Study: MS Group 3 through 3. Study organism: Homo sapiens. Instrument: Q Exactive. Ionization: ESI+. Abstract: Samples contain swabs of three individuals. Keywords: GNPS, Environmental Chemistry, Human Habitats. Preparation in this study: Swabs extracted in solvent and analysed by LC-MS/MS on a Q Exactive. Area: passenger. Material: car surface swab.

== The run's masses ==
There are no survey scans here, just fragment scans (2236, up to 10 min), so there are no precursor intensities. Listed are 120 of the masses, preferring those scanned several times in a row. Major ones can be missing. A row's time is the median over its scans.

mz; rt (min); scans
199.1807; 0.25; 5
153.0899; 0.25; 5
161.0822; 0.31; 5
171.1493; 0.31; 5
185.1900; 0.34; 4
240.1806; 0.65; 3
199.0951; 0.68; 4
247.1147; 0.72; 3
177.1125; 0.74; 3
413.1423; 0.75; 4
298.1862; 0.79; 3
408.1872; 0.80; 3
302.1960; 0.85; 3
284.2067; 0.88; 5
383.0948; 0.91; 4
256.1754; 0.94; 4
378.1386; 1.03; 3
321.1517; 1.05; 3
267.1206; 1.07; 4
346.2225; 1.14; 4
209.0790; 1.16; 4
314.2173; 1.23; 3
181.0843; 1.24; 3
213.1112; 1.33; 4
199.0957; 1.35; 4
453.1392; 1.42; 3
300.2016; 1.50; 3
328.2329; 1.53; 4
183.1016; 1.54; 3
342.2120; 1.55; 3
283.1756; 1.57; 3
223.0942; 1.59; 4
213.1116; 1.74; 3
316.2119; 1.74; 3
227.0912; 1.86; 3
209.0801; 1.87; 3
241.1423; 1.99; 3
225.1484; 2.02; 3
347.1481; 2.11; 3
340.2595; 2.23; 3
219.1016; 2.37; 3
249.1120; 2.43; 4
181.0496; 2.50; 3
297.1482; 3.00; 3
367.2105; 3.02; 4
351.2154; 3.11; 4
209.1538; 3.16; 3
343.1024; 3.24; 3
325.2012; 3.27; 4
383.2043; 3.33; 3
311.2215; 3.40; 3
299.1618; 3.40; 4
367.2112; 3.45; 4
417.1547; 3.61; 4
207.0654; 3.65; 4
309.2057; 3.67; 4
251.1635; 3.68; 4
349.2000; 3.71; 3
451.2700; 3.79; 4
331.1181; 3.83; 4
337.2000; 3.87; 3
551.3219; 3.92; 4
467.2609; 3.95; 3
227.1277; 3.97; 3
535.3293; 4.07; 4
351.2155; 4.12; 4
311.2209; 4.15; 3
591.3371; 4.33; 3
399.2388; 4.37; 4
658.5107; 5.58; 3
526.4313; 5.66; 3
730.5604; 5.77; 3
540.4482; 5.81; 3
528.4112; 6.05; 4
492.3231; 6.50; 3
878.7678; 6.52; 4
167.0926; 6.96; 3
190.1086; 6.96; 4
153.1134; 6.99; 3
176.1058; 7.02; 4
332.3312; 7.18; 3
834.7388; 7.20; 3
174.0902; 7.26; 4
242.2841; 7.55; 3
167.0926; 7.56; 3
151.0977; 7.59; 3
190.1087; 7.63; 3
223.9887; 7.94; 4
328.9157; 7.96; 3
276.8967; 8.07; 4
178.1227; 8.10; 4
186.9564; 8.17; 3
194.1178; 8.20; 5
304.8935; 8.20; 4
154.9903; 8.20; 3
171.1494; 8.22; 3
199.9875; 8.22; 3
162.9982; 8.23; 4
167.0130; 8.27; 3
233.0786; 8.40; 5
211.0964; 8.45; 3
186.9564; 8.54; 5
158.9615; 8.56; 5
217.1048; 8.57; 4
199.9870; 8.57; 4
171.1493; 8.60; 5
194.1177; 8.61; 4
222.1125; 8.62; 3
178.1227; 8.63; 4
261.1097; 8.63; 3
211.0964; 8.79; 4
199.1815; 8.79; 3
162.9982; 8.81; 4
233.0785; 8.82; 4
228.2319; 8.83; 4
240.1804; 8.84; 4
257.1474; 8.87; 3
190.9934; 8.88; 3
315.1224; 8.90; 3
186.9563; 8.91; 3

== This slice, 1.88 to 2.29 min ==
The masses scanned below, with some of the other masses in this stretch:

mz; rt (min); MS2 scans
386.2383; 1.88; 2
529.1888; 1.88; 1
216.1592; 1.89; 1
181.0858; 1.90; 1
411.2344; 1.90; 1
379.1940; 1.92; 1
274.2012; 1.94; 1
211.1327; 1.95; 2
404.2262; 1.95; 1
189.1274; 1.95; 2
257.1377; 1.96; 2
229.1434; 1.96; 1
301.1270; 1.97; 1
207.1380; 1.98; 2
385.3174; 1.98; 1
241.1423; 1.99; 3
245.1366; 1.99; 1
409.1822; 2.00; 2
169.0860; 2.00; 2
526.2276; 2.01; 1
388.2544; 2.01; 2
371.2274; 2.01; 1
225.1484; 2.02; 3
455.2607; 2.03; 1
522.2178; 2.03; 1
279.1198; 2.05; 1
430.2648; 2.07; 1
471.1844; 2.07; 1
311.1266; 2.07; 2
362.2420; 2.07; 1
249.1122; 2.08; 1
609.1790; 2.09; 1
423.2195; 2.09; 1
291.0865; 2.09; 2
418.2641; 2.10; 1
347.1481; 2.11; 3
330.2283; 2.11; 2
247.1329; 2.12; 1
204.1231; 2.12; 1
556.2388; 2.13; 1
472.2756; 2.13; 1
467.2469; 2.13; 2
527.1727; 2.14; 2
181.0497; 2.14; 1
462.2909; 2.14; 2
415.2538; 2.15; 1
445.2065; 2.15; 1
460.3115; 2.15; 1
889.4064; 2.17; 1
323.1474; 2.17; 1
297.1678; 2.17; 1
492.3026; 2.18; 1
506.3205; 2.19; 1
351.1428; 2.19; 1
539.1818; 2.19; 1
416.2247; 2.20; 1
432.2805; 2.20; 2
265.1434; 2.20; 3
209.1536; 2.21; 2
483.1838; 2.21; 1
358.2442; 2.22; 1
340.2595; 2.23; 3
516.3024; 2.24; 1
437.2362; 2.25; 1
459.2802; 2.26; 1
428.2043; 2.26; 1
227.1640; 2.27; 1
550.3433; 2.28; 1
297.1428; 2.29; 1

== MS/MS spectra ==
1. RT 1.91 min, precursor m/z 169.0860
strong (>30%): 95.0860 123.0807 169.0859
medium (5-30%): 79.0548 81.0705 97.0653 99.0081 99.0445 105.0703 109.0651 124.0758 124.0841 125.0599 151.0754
Composition C9H13O3+; not identified further.
Fragment ions:
  m/z 79.0548 C6H7+ loss of C3H6O3
  m/z 81.0705 C6H9+ loss of C3H4O3
  m/z 95.0860 C7H11+ loss of C2H2O3
  m/z 97.0653 C6H9O+ loss of C3H4O2
  m/z 99.0081 C4H3O3+ loss of C5H10
  m/z 99.0445 C5H7O2+ loss of C4H6O
  m/z 105.0703 C8H9+ loss of CH2O2 + H2O
  m/z 109.0651 C7H9O+ loss of C2H4O2
  m/z 123.0807 C8H11O+ loss of CH2O2
  m/z 125.0599 C7H9O2+ loss of C2H4O
  m/z 151.0754 C9H11O2+ loss of H2O
  m/z 169.0859 C9H13O3+ (precursor)

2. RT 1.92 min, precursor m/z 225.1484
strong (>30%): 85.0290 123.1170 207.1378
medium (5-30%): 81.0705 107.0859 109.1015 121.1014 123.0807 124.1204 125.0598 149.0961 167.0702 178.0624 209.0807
Composition C13H21O3+; not identified further.
Fragment ions:
  m/z 81.0705 C6H9+
  m/z 85.0290 C4H5O2+
  m/z 107.0859 C8H11+
  m/z 109.1015 C8H13+
  m/z 121.1014 C9H13+
  m/z 123.0807 C8H11O+
  m/z 123.1170 C9H15+
  m/z 125.0598 C7H9O2+
  m/z 149.0961 C10H13O+ loss of C3H8O2
  m/z 167.0702 C9H11O3+ loss of C4H10
  m/z 207.1378 C13H19O2+ loss of H2O

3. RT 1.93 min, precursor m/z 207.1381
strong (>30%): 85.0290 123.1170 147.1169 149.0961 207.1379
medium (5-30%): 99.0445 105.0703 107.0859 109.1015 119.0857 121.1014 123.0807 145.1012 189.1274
Composition C13H19O2+; not identified further.
Fragment ions:
  m/z 85.0290 C4H5O2+
  m/z 99.0445 C5H7O2+
  m/z 105.0703 C8H9+
  m/z 107.0859 C8H11+
  m/z 109.1015 C8H13+ loss of C5H6O2
  m/z 119.0857 C9H11+ loss of C4H8O2
  m/z 121.1014 C9H13+ loss of C4H6O2
  m/z 123.0807 C8H11O+ loss of C5H8O
  m/z 123.1170 C9H15+ loss of C4H4O2
  m/z 145.1012 C11H13+ loss of C2H6O2
  m/z 147.1169 C11H15+ loss of C2H4O2
  m/z 149.0961 C10H13O+ loss of C3H6O
  m/z 189.1274 C13H17O+ loss of H2O
  m/z 207.1379 C13H19O2+ (precursor)

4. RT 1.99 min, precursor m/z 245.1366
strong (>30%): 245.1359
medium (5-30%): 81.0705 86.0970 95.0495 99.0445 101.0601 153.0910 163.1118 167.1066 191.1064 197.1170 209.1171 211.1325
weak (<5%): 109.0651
Low-mass fragments fit 86.0970 C5H12N+, 81.0705 C6H9+.

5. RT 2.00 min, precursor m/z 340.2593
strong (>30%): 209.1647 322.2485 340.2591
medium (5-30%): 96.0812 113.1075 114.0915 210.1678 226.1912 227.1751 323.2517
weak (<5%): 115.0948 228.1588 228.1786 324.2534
Composition C18H34N3O3+; not identified further. Likely class: Lactams.
Fragment ions:
  m/z 96.0812 C6H10N+
  m/z 113.1075 C6H13N2+
  m/z 114.0915 C6H12NO+
  m/z 209.1647 C12H21N2O+
  m/z 226.1912 C12H24N3O+
  m/z 227.1751 C12H23N2O2+
  m/z 322.2485 C18H32N3O2+ loss of H2O
  m/z 340.2591 C18H34N3O3+ (precursor)

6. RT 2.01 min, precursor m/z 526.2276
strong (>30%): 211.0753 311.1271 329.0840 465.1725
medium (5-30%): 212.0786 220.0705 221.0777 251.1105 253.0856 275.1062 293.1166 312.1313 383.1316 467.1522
Likely formula C25H32O11 ([M+NH4]+, ion C25H36NO11+).

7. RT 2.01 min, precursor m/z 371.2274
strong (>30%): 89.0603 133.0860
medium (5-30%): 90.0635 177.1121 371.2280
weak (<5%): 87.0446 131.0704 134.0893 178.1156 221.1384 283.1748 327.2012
Best structure, with high confidence: Octaethylene glycol, OCCOCCOCCOCCOCCOCCOCCOCCO (C16H34O9, [M+H]+). Likely class: Organooxygen compounds.
Fragment ions:
  m/z 87.0446 C4H7O2+
  m/z 89.0603 C4H9O2+ from *CCOCCO
  m/z 177.1121 C8H17O4+ from *CCOCCOCCOCCO
  m/z 371.2280 C16H35O9+ (precursor)
Structure candidates for C16H34O9 [M+H]+, most likely first:
  Octaethylene glycol, OCCOCCOCCOCCOCCOCCOCCOCCO (0.92)
  other (0.08)

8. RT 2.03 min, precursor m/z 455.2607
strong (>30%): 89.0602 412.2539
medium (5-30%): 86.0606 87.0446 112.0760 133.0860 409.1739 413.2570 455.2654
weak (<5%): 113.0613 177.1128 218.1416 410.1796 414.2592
Losses from the precursor: HNCO to 412.2539. Low-mass fragments fit 112.0760 C6H10NO+, 89.0602 C4H9O2+, 87.0446 C4H7O2+, 86.0606 C4H8NO+.

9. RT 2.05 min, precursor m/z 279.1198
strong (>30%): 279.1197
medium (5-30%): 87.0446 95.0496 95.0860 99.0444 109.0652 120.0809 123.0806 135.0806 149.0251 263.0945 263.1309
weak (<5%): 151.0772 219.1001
Losses from the precursor: C2H4O2 to 219.1001. Low-mass fragments fit 135.0806 C9H11O+, 123.0806 C8H11O+, 120.0809 C8H10N+, 109.0652 C7H9O+, 99.0444 C5H7O2+, 95.0860 C7H11+, 95.0496 C6H7O+, 87.0446 C4H7O2+.

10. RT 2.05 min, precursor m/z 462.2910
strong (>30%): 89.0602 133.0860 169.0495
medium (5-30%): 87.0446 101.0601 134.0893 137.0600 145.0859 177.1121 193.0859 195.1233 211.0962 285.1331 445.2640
Likely formula C19H40O11 ([M+NH4]+, ion C19H44NO11+). Likely class: Glycerolipids.
Fragment ions:
  m/z 87.0446 C4H7O2+
  m/z 89.0602 C4H9O2+
  m/z 101.0601 C5H9O2+
  m/z 137.0600 C8H9O2+
  m/z 145.0859 C7H13O3+
  m/z 169.0495 C8H9O4+
  m/z 177.1121 C8H17O4+
  m/z 193.0859 C11H13O3+
  m/z 195.1233 C8H19O5+
  m/z 211.0962 C11H15O4+
  m/z 445.2640 C19H41O11+ loss of NH3

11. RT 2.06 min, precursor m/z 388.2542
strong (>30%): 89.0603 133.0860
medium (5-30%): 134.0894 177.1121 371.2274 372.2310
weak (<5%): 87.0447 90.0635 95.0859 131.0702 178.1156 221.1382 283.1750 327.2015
Elutes with scan 7, and together they fit one molecule, C16H34O9, as [M+H]+ there and [M+NH4]+ here. Best structure, with high confidence: Octaethylene glycol, OCCOCCOCCOCCOCCOCCOCCOCCO (C16H34O9, [M+NH4]+). Likely class: Organooxygen compounds.
Fragment ions:
  m/z 89.0603 C4H9O2+ from *CCOCCO
  m/z 177.1121 C8H17O4+ from *CCOCCOCCOCCO
  m/z 371.2274 C16H35O9+ loss of NH3
Structure candidates for C16H34O9 [M+NH4]+, most likely first:
  Octaethylene glycol, OCCOCCOCCOCCOCCOCCOCCOCCO (0.90)
  other (0.10)

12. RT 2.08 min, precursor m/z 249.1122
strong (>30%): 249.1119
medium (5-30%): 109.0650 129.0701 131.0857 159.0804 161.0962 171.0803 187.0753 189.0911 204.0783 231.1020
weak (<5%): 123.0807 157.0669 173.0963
Composition C14H17O4+; not identified further.
Fragment ions:
  m/z 109.0650 C7H9O+
  m/z 123.0807 C8H11O+
  m/z 129.0701 C10H9+
  m/z 131.0857 C10H11+
  m/z 159.0804 C11H11O+ loss of C3H6O3
  m/z 161.0962 C11H13O+ loss of C3H4O3
  m/z 171.0803 C12H11O+ loss of C2H6O3
  m/z 173.0963 C12H13O+ loss of C2H4O3
  m/z 187.0753 C12H11O2+ loss of C2H6O2
  m/z 189.0911 C12H13O2+ loss of C2H4O2
  m/z 204.0783 C12H12O3+•
  m/z 231.1020 C14H15O3+ loss of H2O
  m/z 249.1119 C14H17O4+ (precursor)

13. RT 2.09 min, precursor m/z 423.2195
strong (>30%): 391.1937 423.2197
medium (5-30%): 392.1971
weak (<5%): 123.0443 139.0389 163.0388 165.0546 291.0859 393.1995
Likely formula C17H36O10 ([M+Na]+, ion C17H36NaO10+). Another ion of the same compound would help confirm this.
Fragment ions:
  m/z 123.0443 C7H7O2+
  m/z 139.0389 C7H7O3+
  m/z 391.1937 C16H32NaO9+ loss of CH4O
  m/z 423.2197 C17H36NaO10+ (precursor)

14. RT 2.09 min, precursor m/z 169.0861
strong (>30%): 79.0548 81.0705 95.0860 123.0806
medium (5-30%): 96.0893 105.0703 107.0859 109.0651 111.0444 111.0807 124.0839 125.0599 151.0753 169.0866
Level 3: related to the [M+H]+ ion of Terrein, CCCC1CC(=O)C(=O)C1=O, with +CH2 (+14.0157 Da). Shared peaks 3, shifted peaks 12. Ion C9H13O3+, neutral C9H12O3. The formula is firmer than the structure.
Fragment ions:
  m/z 79.0548 C6H7+ loss of C3H6O3
  m/z 81.0705 C6H9+ loss of C3H4O3
  m/z 95.0860 C7H11+ loss of C2H2O3
  m/z 105.0703 C8H9+ loss of CH2O2 + H2O
  m/z 107.0859 C8H11+ loss of CH2O3
  m/z 109.0651 C7H9O+ loss of C2H4O2
  m/z 111.0444 C6H7O2+ loss of C3H6O
  m/z 111.0807 C7H11O+ loss of C2H2O2
  m/z 123.0806 C8H11O+ loss of CH2O2
  m/z 125.0599 C7H9O2+ loss of C2H4O
  m/z 151.0753 C9H11O2+ loss of H2O
  m/z 169.0866 C9H13O3+ (precursor)

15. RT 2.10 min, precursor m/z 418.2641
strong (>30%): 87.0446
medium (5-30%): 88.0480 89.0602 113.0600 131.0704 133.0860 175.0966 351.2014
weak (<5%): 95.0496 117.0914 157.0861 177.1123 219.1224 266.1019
Comes out with scan 13, and together they fit one molecule, C17H36O10, as [M+Na]+ there and [M+NH4]+ here. [M+NH4]+ of C17H36O10; a weak lead is COC(O)COCCOCCOCCOCCOCCOCCOCCO or something close to it.
Fragment ions:
  m/z 87.0446 C4H7O2+
  m/z 89.0602 C4H9O2+
  m/z 113.0600 C6H9O2+
  m/z 131.0704 C6H11O3+
  m/z 157.0861 C8H13O3+
  m/z 175.0966 C8H15O4+
  m/z 351.2014 C16H31O8+
Structure candidates for C17H36O10 [M+NH4]+, most likely first:
  COC(O)COCCOCCOCCOCCOCCOCCOCCO (0.17)
  other (0.83)

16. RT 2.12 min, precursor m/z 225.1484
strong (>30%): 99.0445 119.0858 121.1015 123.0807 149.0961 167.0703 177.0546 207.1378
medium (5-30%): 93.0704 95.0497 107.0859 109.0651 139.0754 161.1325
Composition C13H21O3+; not identified further.
Fragment ions:
  m/z 93.0704 C7H9+
  m/z 95.0497 C6H7O+
  m/z 99.0445 C5H7O2+
  m/z 107.0859 C8H11+
  m/z 109.0651 C7H9O+
  m/z 119.0858 C9H11+
  m/z 121.1015 C9H13+
  m/z 123.0807 C8H11O+
  m/z 139.0754 C8H11O2+ loss of C5H10O
  m/z 149.0961 C10H13O+ loss of C3H8O2
  m/z 161.1325 C12H17+ loss of CH2O2 + H2O
  m/z 167.0703 C9H11O3+ loss of C4H10
  m/z 207.1378 C13H19O2+ loss of H2O

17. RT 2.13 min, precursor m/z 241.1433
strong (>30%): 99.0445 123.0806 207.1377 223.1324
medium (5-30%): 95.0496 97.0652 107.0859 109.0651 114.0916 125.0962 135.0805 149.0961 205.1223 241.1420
Likely formula C13H20O4 ([M+H]+, ion C13H21O4+).
Fragment ions:
  m/z 95.0496 C6H7O+
  m/z 97.0652 C6H9O+
  m/z 99.0445 C5H7O2+
  m/z 107.0859 C8H11+
  m/z 109.0651 C7H9O+
  m/z 123.0806 C8H11O+
  m/z 125.0962 C8H13O+
  m/z 135.0805 C9H11O+
  m/z 149.0961 C10H13O+ loss of C3H8O3
  m/z 205.1223 C13H17O2+ loss of 2 H2O
  m/z 223.1324 C13H19O3+ loss of H2O
  m/z 241.1420 C13H21O4+ (precursor)

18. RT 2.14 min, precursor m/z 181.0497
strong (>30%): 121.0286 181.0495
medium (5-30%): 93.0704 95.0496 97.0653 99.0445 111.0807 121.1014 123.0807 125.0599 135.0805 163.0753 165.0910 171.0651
Composition C9H9O4+; not identified further. May be an in-source fragment.
Fragment ions:
  m/z 93.0704 C7H9+ loss of C2O4
  m/z 95.0496 C6H7O+ loss of C3H2O3
  m/z 97.0653 C6H9O+ loss of C3O3
  m/z 99.0445 C5H7O2+ loss of C4H2O2
  m/z 121.0286 C7H5O2+ loss of C2H4O2
  m/z 125.0599 C7H9O2+ loss of C2O2
  m/z 181.0495 C9H9O4+ (precursor)

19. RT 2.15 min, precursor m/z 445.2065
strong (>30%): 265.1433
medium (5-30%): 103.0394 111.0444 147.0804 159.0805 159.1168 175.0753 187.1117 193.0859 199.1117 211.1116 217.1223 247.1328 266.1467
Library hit: CC(C=CC1(O)C2(C)COC1(C)CC(OC1OC(CO)C(O)C(O)C1O)C2)=CC(=O)O; C21H32O10; [M+H]+. Stereochemistry is not determined. Belongs to Prenol lipids.
Fragment ions:
  m/z 111.0444 C6H7O2+
  m/z 147.0804 C10H11O+
  m/z 159.0805 C11H11O+
  m/z 159.1168 C12H15+
  m/z 175.0753 C11H11O2+
  m/z 187.1117 C13H15O+
  m/z 193.0859 C11H13O3+
  m/z 199.1117 C14H15O+
  m/z 211.1116 C15H15O+
  m/z 217.1223 C14H17O2+
  m/z 247.1328 C15H19O3+
  m/z 265.1433 C15H21O4+

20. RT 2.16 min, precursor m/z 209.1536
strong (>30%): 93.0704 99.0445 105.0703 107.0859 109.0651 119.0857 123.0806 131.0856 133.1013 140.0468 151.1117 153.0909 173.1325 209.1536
Composition C13H21O2+; not identified further.
Fragment ions:
  m/z 93.0704 C7H9+
  m/z 99.0445 C5H7O2+
  m/z 105.0703 C8H9+
  m/z 107.0859 C8H11+
  m/z 109.0651 C7H9O+
  m/z 119.0857 C9H11+ loss of C4H10O2
  m/z 123.0806 C8H11O+ loss of C5H10O
  m/z 131.0856 C10H11+
  m/z 151.1117 C10H15O+ loss of C3H6O
  m/z 153.0909 C9H13O2+ loss of C4H8
  m/z 173.1325 C13H17+ loss of 2 H2O
  m/z 209.1536 C13H21O2+ (precursor)

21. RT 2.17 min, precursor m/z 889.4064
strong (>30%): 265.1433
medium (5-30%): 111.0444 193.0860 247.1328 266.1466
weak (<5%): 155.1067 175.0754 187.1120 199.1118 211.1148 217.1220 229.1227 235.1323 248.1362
Appears at about the same time as scan 19, and the two masses fit one molecule, C21H32O10, as [M+H]+ there and [2M+H]+ here. Without that clue: [2M+H]+ of C21H32O10; a weak lead is dihydrophaseic acid 4-O-glucoside, CC(C=CC1(O)C2(C)COC1(C)CC(OC1OC(CO)C(O)C(O)C1O)C2)=CC(=O)O or something close to it. Another ion of the same compound would help confirm this.
Fragment ions:
  m/z 111.0444 C6H7O2+
  m/z 187.1120 C13H15O+
  m/z 193.0860 C11H13O3+
  m/z 217.1220 C14H17O2+
  m/z 247.1328 C15H19O3+
  m/z 265.1433 C15H21O4+

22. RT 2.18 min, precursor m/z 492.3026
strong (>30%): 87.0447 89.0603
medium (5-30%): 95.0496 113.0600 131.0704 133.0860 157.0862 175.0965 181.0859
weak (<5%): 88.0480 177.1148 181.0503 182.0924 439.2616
[M+NH4]+ of C20H42O12; a weak lead is OCCOCCOCCOCCOCCOOCCOCCOCCOCCOCCO or something close to it. Likely class: Organooxygen compounds.
Fragment ions:
  m/z 87.0447 C4H7O2+
  m/z 89.0603 C4H9O2+
  m/z 95.0496 C6H7O+
  m/z 113.0600 C6H9O2+
  m/z 131.0704 C6H11O3+
  m/z 157.0862 C8H13O3+
  m/z 175.0965 C8H15O4+
  m/z 181.0503 C9H9O4+
  m/z 181.0859 C10H13O3+
Structure candidates for C20H42O12 [M+NH4]+, most likely first:
  OCCOCCOCCOCCOCCOOCCOCCOCCOCCOCCO (0.20)
  other (0.80)

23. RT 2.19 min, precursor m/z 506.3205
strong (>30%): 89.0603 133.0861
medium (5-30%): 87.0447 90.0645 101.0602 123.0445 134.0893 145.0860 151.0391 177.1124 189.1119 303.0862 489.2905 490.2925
Low-mass fragments fit 145.0860 C7H13O3+, 123.0445 C7H7O2+, 101.0602 C5H9O2+, 89.0603 C4H9O2+, 87.0447 C4H7O2+. Formula candidates: C27H44N3O6+, score 0.31.

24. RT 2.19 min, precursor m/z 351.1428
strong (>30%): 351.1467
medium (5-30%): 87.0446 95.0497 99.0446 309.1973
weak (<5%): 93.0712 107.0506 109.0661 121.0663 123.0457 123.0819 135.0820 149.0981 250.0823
Low-mass fragments fit 99.0446 C5H7O2+, 95.0497 C6H7O+, 87.0446 C4H7O2+.

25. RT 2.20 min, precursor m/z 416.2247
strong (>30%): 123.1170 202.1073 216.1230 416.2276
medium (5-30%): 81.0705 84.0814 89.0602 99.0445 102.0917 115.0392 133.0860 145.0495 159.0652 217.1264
Low-mass fragments fit 123.1170 C9H15+, 115.0392 C5H7O3+, 102.0917 C5H12NO+, 99.0445 C5H7O2+, 89.0602 C4H9O2+, 84.0814 C5H10N+, 81.0705 C6H9+.

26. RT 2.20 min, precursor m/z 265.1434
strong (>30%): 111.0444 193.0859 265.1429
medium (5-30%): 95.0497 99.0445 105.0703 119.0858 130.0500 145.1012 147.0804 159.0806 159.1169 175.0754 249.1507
Composition C15H21O4+; not identified further.
Fragment ions:
  m/z 95.0497 C6H7O+
  m/z 99.0445 C5H7O2+
  m/z 105.0703 C8H9+
  m/z 111.0444 C6H7O2+
  m/z 119.0858 C9H11+
  m/z 145.1012 C11H13+
  m/z 147.0804 C10H11O+
  m/z 159.0806 C11H11O+
  m/z 159.1169 C12H15+
  m/z 175.0754 C11H11O2+ loss of C4H10O2
  m/z 193.0859 C11H13O3+ loss of C4H8O
  m/z 265.1429 C15H21O4+ (precursor)

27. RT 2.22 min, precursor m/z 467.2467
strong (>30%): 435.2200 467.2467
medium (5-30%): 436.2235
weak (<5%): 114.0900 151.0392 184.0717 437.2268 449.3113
Appears at about the same time as scan 10, and together they fit one molecule, C19H40O11, as [M+NH4]+ there and [M+Na]+ here. So this ion is probably C19H40NaO11+.
Fragment ions:
  m/z 435.2200 C18H36NaO10+ loss of CH4O
  m/z 467.2467 C19H40NaO11+ (precursor)

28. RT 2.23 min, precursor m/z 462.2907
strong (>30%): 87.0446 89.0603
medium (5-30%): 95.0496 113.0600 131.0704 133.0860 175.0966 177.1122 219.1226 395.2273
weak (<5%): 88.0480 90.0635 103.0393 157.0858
Likely formula C19H40O11 ([M+NH4]+, ion C19H44NO11+). Likely class: Organooxygen compounds.
Fragment ions:
  m/z 87.0446 C4H7O2+
  m/z 89.0603 C4H9O2+
  m/z 95.0496 C6H7O+
  m/z 113.0600 C6H9O2+
  m/z 131.0704 C6H11O3+
  m/z 175.0966 C8H15O4+
  m/z 177.1122 C8H17O4+
  m/z 219.1226 C10H19O5+
  m/z 395.2273 C18H35O9+
Structure candidates for C19H40O11 [M+NH4]+, most likely first:
  COC(O)COCCOCCOCCOCCOCCOCCOCCOCCO (0.18)
  OCCOCCOCCOCCOCCOCCOCCOCCOCCOCO (0.05)
  other (0.77)

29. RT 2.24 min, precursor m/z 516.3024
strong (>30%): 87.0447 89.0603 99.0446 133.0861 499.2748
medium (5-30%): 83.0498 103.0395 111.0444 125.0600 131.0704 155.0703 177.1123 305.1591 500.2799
Best ion formula, uncertain: C22H46NO12+.
Fragment ions:
  m/z 83.0498 C5H7O+
  m/z 87.0447 C4H7O2+
  m/z 89.0603 C4H9O2+
  m/z 99.0446 C5H7O2+
  m/z 103.0395 C4H7O3+
  m/z 111.0444 C6H7O2+
  m/z 125.0600 C7H9O2+
  m/z 131.0704 C6H11O3+
  m/z 155.0703 C8H11O3+
  m/z 177.1123 C8H17O4+
  m/z 499.2748 C22H43O12+ loss of NH3
Structure candidates for C22H42O12 [M+NH4]+, most likely first:
  OCCOCCOCCOCCOC1COC2C(OCCOCCOCCOCCO)COC12 (0.28)
  O=C(CCCCC(=O)OCCOCCOCCOCCO)OCCOCCOCCOCCO (0.06)
  OCCOCCOCCOCCOCCOC1COC2C(OCCOCCOCCO)COC12 (in silico) (0.03)
  other (0.63)

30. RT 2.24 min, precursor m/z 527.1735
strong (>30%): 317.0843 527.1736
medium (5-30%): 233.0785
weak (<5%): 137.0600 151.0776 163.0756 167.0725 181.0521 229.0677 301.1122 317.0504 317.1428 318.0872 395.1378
Likely formula C22H32O13 ([M+Na]+, ion C22H32NaO13+).
Fragment ions:
  m/z 137.0600 C8H9O2+
  m/z 163.0756 C10H11O2+
  m/z 229.0677 C8H14NaO6+
  m/z 233.0785 C11H14NaO4+
  m/z 317.0504 C12H13O10+
  m/z 317.0843 C11H18NaO9+
  m/z 527.1736 C22H32NaO13+ (precursor)
Structure candidates for C22H32O13 [M+Na]+, most likely first:
  COc1cc(C=CCO)cc(OC)c1OC1OC(COC2OCC(O)(CO)C2O)C(O)C(O)C1O (0.18)
  other (0.82)

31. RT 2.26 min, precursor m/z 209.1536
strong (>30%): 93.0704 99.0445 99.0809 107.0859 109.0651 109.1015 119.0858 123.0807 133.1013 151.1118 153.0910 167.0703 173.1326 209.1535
The ion is best explained as C13H21O2+.
Fragment ions:
  m/z 93.0704 C7H9+
  m/z 99.0445 C5H7O2+
  m/z 99.0809 C6H11O+
  m/z 107.0859 C8H11+
  m/z 109.0651 C7H9O+
  m/z 109.1015 C8H13+
  m/z 119.0858 C9H11+ loss of C4H10O2
  m/z 123.0807 C8H11O+ loss of C5H10O
  m/z 151.1118 C10H15O+ loss of C3H6O
  m/z 153.0910 C9H13O2+ loss of C4H8
  m/z 173.1326 C13H17+ loss of 2 H2O
  m/z 209.1535 C13H21O2+ (precursor)

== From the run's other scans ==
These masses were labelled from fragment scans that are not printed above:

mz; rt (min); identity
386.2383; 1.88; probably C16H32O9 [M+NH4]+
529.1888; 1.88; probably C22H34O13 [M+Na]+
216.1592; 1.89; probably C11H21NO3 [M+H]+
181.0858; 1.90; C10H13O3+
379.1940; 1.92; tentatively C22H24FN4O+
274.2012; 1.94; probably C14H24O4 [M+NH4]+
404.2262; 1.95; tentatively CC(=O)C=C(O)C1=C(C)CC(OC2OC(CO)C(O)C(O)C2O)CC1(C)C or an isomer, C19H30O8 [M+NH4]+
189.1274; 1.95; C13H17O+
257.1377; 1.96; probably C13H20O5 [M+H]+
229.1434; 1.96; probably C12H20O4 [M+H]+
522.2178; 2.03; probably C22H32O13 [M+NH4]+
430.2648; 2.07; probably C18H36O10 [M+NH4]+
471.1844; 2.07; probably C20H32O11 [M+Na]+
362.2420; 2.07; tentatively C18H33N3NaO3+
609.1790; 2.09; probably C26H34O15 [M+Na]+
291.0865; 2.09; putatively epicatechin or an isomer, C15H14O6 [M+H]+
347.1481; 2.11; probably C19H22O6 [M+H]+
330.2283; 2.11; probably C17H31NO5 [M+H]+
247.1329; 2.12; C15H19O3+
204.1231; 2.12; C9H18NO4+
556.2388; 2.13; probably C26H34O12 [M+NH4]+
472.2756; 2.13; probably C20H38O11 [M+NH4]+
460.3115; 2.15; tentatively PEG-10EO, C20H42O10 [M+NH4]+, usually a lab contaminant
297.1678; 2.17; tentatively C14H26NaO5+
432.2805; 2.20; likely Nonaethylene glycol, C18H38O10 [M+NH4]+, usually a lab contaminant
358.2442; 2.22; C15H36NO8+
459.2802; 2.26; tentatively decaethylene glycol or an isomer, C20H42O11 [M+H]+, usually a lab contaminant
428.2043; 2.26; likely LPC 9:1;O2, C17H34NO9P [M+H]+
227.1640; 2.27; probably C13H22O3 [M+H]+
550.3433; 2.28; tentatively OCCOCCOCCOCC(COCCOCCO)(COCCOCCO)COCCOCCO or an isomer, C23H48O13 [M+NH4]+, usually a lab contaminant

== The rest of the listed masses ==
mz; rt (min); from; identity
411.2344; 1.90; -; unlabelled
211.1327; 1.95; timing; probably [M+H-H2O]+ of the molecule that gives 229.1434 (C12H20O4)
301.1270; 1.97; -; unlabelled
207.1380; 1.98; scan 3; C13H19O2+
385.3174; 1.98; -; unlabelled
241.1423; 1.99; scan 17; probably C13H20O4 [M+H]+
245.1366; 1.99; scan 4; unlabelled
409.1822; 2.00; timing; probably [M+K]+ of the molecule that gives 371.2274 (Octaethylene glycol), usually a lab contaminant
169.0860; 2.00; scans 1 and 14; probably C9H12O3 [M+H]+
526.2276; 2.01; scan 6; probably C25H32O11 [M+NH4]+
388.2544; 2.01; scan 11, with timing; probably [M+NH4]+ of the molecule that gives 371.2274 (Octaethylene glycol), usually a lab contaminant
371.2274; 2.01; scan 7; Octaethylene glycol, C16H34O9 [M+H]+, usually a lab contaminant
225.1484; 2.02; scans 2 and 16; C13H21O3+
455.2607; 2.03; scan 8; unlabelled
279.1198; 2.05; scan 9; unlabelled
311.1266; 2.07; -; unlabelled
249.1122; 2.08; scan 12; C14H17O4+
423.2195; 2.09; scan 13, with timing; probably [M+Na]+ of the molecule that gives 418.2641 (tentatively COC(O)COCCOCCOCCOCCOCCOCCOCCO or an isomer), usually a lab contaminant
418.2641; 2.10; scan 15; tentatively COC(O)COCCOCCOCCOCCOCCOCCOCCO or an isomer, C17H36O10 [M+NH4]+, usually a lab contaminant
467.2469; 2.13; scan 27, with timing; probably [M+Na]+ of the molecule that gives 462.2909 (C19H40O11)
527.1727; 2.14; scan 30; probably C22H32O13 [M+Na]+
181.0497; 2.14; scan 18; C9H9O4+
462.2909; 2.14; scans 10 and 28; probably C19H40O11 [M+NH4]+
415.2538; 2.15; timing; probably [M+H]+ of the molecule that gives 432.2805 (likely Nonaethylene glycol), usually a lab contaminant
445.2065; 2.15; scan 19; putatively CC(C=CC1(O)C2(C)COC1(C)CC(OC1OC(CO)C(O)C(O)C1O)C2)=CC(=O)O or an isomer, C21H32O10 [M+H]+
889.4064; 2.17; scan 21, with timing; tentatively dihydrophaseic acid 4-O-glucoside or an isomer, C21H32O10 [2M+H]+, though it may just be [2M+H]+ of the molecule that gives 445.2065 (C21H32O10)
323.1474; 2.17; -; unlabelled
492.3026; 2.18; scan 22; tentatively OCCOCCOCCOCCOCCOOCCOCCOCCOCCOCCO or an isomer, C20H42O12 [M+NH4]+, usually a lab contaminant
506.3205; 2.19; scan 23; unlabelled
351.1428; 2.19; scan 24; unlabelled
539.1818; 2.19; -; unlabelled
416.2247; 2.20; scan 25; unlabelled
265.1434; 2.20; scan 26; C15H21O4+
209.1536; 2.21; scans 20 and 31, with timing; probably [M+H-H2O]+ of the molecule that gives 227.1640 (C13H22O3)
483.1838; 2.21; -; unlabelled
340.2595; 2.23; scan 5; C18H34N3O3+
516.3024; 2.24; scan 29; tentatively C22H46NO12+
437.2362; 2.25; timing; probably [M+Na]+ of the molecule that gives 432.2805 (likely Nonaethylene glycol), usually a lab contaminant
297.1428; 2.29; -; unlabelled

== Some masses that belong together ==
- At 1.96 min, 2 masses probably come from one molecule, C12H20O4: 229.1434 [M+H]+ and 211.1327 [M+H-H2O]+.
- At 2.01 min, 3 masses probably come from one molecule, Octaethylene glycol (C16H34O9), usually a lab contaminant: 371.2274 [M+H]+, 388.2544 [M+NH4]+ and 409.1822 [M+K]+.
- At 2.10 min, 2 masses probably come from one molecule, tentatively COC(O)COCCOCCOCCOCCOCCOCCOCCO or an isomer (C17H36O10), usually a lab contaminant: 418.2641 [M+NH4]+ and 423.2195 [M+Na]+.
- At 2.14 min, 2 masses probably come from one molecule, C19H40O11: 462.2909 [M+NH4]+ and 467.2469 [M+Na]+.
- At 2.20 min, 3 masses probably come from one molecule, likely Nonaethylene glycol (C18H38O10), usually a lab contaminant: 432.2805 [M+NH4]+, 415.2538 [M+H]+ and 437.2362 [M+Na]+.
- At 2.27 min, 2 masses probably come from one molecule, C13H22O3: 227.1640 [M+H]+ and 209.1536 [M+H-H2O]+.